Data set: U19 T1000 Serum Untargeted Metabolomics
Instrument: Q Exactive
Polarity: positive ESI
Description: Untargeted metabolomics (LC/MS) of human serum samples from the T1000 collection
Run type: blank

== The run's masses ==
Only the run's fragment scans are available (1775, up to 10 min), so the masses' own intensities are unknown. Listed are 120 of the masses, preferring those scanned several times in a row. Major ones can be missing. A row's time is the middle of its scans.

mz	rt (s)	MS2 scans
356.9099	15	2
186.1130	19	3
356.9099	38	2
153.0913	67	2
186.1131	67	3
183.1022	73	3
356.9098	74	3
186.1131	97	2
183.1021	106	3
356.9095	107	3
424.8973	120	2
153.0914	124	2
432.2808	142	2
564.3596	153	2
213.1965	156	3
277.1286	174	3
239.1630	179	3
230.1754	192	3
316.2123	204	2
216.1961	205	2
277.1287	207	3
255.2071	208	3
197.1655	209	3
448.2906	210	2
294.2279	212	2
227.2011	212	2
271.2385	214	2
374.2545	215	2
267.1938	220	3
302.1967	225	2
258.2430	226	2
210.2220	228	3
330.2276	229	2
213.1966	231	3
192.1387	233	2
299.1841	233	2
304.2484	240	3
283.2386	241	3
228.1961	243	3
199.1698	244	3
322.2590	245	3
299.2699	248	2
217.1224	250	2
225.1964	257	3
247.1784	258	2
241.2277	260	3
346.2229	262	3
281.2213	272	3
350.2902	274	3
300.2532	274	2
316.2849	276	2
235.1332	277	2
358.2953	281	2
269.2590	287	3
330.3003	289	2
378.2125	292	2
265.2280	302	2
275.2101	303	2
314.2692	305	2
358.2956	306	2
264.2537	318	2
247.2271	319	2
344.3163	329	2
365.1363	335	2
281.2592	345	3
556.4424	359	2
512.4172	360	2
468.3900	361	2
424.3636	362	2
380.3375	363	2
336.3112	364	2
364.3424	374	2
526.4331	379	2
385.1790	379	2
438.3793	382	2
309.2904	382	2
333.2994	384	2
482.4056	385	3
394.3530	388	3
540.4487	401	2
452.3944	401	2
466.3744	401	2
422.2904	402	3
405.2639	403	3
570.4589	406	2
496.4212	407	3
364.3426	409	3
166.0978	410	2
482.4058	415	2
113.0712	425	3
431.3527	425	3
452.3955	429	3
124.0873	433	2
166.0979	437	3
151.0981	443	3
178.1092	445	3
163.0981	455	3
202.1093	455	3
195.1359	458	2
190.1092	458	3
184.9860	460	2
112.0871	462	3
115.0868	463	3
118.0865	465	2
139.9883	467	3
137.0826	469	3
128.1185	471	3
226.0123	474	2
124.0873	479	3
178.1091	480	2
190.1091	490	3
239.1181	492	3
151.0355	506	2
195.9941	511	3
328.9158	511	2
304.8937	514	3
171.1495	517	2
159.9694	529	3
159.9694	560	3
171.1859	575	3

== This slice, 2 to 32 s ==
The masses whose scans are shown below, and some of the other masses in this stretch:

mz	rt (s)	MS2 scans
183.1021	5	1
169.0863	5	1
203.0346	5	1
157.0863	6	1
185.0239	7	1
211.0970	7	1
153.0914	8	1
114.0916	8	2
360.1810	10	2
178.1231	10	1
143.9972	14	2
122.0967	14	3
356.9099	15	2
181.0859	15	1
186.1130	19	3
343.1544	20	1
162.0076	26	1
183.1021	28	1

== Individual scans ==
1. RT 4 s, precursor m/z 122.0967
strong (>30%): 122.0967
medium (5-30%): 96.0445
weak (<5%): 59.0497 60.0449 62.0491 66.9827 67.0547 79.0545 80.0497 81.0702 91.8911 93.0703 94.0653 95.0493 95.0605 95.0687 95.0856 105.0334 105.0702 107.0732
Mass differences fit NH3 to 105.0702, HCN to 95.0856, C2H4 to 94.0653, C3H6 to 80.0497. The ion is C8H12N+. Estimated probability 0.95.

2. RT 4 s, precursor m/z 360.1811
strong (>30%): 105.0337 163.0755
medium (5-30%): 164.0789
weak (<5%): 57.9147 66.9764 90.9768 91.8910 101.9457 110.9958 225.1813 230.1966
Tentatively Di(propylene glycol) dibenzoate, CC(COCC(C)OC(=O)c1ccccc1)OC(=O)c1ccccc1 (C20H22O5, [M+NH4]+). Estimated probability 0.54. Class: Benzene and substituted derivatives.
Ranked candidates for C20H22O5 [M+NH4]+:
  Di(propylene glycol) dibenzoate, CC(COCC(C)OC(=O)c1ccccc1)OC(=O)c1ccccc1, p=0.54
  2-(2-benzoyloxypropoxy)propyl benzoate, CC(COC(=O)c1ccccc1)OCC(C)OC(=O)c1ccccc1, p=0.14
  2-(1-benzoyloxypropan-2-yloxy)propyl benzoate, CC(COC(=O)c1ccccc1)OC(C)COC(=O)c1ccccc1, p=0.06
  3-(3-benzoyloxypropoxy)propyl benzoate, O=C(OCCCOCCCOC(=O)c1ccccc1)c1ccccc1, p=0.04
  not listed, p=0.22

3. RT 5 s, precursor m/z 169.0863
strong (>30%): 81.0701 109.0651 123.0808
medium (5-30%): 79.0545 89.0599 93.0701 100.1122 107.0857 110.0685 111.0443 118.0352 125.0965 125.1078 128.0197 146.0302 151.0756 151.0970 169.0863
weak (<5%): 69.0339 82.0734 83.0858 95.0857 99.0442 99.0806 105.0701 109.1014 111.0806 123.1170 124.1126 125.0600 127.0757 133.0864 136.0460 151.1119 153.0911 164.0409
Mass differences fit C2H4O2 to 109.0651. Ion C9H13O3+, likely [M+H]+ of C9H12O3; structure open. Estimated probability 0.80.
Ranked candidates for C9H12O3 [M+H]+:
  3-methyl-2-(3-oxobutyl)-2H-furan-5-one, CC(=O)CCC1OC(=O)C=C1C, p=0.08
  3,5-dimethyl-5-(2-oxopropyl)furan-2-one, CC(=O)CC1(C)C=C(C)C(=O)O1, p=0.05
  CC(=O)CCC1=C(C)COC1=O (in silico), p=0.04
  not listed, p=0.83

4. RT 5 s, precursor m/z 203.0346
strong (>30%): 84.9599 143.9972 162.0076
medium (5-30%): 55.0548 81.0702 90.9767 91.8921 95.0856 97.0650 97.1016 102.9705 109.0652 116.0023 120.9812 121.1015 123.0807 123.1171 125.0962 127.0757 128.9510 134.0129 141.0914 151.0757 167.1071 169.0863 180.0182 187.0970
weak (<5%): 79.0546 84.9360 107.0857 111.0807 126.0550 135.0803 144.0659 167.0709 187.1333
Likely calcium adduct ion: CaC5H11N2O4+. Estimated probability 0.59.

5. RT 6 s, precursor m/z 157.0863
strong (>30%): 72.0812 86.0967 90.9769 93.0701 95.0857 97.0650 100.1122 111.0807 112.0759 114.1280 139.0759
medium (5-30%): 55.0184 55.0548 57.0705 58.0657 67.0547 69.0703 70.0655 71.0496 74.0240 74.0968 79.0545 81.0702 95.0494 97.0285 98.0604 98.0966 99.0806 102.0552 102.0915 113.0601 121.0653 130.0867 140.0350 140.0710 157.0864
Mass differences fit H2O to 139.0759, CH2O2 to 111.0807, C2H4O2 to 97.0650, CH2O2 + H2O to 93.0701. By mass alone: 112.0759 C6H10NO+, 111.0807 C7H11O+, 97.0650 C6H9O+, 95.0857 C7H11+, 93.0701 C7H9+.

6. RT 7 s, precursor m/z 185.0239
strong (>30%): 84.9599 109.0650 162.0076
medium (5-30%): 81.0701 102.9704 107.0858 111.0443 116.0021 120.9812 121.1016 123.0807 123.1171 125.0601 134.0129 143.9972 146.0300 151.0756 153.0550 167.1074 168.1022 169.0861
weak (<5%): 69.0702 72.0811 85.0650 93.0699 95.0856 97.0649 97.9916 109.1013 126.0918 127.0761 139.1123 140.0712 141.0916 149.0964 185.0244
Likely inorganic or metal-containing ion. This scan alone may not settle the call. Estimated probability 0.78.

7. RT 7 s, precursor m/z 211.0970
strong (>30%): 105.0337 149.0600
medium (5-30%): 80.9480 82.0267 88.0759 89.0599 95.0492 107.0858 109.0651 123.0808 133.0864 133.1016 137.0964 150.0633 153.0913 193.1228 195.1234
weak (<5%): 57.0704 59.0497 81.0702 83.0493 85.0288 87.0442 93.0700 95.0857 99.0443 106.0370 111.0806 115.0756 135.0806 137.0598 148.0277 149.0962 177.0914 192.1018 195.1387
Ion C11H15O4+, likely [M+H]+ of C11H14O4; structure open. Estimated probability 0.79.
Ranked candidates for C11H14O4 [M+H]+:
  2-(2-Hydroxyethoxy)ethyl benzoate, O=C(OCCOCCO)c1ccccc1, p=0.20
  not listed, p=0.80

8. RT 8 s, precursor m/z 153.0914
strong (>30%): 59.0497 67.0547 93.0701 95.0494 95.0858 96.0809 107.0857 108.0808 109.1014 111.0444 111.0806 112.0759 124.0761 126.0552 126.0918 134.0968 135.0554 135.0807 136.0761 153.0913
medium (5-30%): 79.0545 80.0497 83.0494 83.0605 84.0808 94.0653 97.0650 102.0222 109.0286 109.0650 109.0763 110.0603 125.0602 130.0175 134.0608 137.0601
Mass differences fit H2O to 135.0807, C2H2O to 111.0806, CH2O2 to 107.0857, C2H4O2 to 93.0701. By mass alone: 111.0806 C7H11O+, 107.0857 C8H11+, 96.0809 C6H10N+, 93.0701 C7H9+, 59.0497 C3H7O+.

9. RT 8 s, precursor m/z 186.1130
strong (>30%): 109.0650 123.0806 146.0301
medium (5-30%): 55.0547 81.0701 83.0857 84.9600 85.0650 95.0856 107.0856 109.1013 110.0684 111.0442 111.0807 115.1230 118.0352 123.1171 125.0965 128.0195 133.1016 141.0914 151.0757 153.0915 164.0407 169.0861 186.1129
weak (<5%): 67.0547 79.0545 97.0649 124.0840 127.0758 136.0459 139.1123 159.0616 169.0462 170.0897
Mass differences fit NH3 to 169.0861, H2O + NH3 to 151.0757, C2H5NO2 to 111.0807. Ion C9H16NO3+, likely [M+NH4]+ of C9H12O3; structure open. Estimated probability 0.86.

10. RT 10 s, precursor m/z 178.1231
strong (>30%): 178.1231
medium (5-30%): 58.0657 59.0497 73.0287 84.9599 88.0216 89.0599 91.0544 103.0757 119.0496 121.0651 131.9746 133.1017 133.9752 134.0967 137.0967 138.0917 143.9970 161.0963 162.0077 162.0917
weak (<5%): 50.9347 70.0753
Mass differences fit NH3 to 161.0963, CH3NO to 133.1017, C3H9N to 119.0496. Ion C11H16NO+, likely [M+H]+ of C11H15NO; structure open. Estimated probability 0.82.

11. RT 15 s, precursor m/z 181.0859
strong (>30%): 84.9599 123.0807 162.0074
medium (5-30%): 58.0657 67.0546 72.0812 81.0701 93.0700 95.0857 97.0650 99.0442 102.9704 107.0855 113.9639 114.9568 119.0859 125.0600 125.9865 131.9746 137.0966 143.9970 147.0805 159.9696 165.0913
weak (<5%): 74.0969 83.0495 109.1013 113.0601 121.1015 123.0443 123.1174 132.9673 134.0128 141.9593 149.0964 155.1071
Mass differences fit CO2 to 137.0966, C3H2O3 to 95.0857. Ion C10H13O3+, likely [M+H]+ of C10H12O3; structure open. Much of the strong signal is not assigned to this ion.

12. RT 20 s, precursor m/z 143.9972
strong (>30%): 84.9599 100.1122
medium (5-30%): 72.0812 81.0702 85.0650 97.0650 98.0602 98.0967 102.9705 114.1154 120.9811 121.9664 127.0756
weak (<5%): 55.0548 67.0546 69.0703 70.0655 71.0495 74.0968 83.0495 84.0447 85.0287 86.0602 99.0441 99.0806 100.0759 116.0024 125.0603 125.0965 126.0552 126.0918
Unassigned.

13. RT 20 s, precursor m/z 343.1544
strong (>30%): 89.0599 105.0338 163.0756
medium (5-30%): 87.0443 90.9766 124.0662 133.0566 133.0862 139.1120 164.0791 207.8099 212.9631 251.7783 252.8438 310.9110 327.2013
Tentatively Di(propylene glycol) dibenzoate, CC(COCC(C)OC(=O)c1ccccc1)OC(=O)c1ccccc1 (C20H22O5, [M+H]+). Estimated probability 0.57.
Ranked candidates for C20H22O5 [M+H]+:
  Di(propylene glycol) dibenzoate, CC(COCC(C)OC(=O)c1ccccc1)OC(=O)c1ccccc1, p=0.57
  2-(2-benzoyloxypropoxy)propyl benzoate, CC(COC(=O)c1ccccc1)OCC(C)OC(=O)c1ccccc1, p=0.11
  3-(3-benzoyloxypropoxy)propyl benzoate, O=C(OCCCOCCCOC(=O)c1ccccc1)c1ccccc1, p=0.10
  2-(1-benzoyloxypropan-2-yloxy)propyl benzoate, CC(COC(=O)c1ccccc1)OC(C)COC(=O)c1ccccc1, p=0.09
  not listed, p=0.13

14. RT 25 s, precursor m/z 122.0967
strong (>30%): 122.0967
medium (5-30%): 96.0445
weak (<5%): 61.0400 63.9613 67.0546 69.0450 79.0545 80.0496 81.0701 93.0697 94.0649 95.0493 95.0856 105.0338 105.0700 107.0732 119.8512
Mass differences fit NH3 to 105.0700, HCN to 95.0856, C2H4 to 94.0649, C3H6 to 80.0496. The ion is C8H12N+. Estimated probability 0.95.

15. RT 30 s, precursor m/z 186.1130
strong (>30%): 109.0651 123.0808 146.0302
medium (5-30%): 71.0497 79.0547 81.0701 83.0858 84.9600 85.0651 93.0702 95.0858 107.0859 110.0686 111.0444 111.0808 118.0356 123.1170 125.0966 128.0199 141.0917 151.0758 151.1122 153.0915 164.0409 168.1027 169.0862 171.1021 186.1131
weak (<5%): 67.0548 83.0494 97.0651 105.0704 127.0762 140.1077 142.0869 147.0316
Mass differences fit NH3 to 169.0862, H2O + NH3 to 151.0758, C2H5NO2 to 111.0808. Ion C9H16NO3+, likely [M+NH4]+ of C9H12O3; structure open. Estimated probability 0.86.

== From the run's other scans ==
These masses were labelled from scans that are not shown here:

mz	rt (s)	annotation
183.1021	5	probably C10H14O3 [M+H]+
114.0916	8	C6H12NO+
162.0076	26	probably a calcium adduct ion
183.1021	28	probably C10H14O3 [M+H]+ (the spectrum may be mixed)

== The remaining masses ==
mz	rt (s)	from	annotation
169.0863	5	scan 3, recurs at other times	probably C9H12O3 [M+H]+ (perhaps background, or a peak's tail)
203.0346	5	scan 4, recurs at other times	probably a calcium adduct ion (perhaps background, or a peak's tail)
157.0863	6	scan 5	unassigned
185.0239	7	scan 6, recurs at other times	probably an inorganic or metal-containing ion (perhaps background, or a peak's tail)
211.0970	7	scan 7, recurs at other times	probably C11H14O4 [M+H]+ (perhaps background, or a peak's tail)
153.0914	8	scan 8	unassigned
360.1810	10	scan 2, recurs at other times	tentatively Di(propylene glycol) dibenzoate, C20H22O5 [M+NH4]+, usually a lab contaminant (perhaps background, or a peak's tail)
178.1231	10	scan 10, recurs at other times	probably C11H15NO [M+H]+ (perhaps background, or a peak's tail)
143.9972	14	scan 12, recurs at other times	unassigned (perhaps background, or a peak's tail)
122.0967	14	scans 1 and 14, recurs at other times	C8H12N+ (perhaps background, or a peak's tail)
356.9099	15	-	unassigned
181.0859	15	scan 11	probably C10H12O3 [M+H]+ (the spectrum may be mixed)
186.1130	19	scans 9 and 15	probably C9H12O3 [M+NH4]+
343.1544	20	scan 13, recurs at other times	tentatively Di(propylene glycol) dibenzoate, C20H22O5 [M+H]+, usually a lab contaminant (perhaps background, or a peak's tail)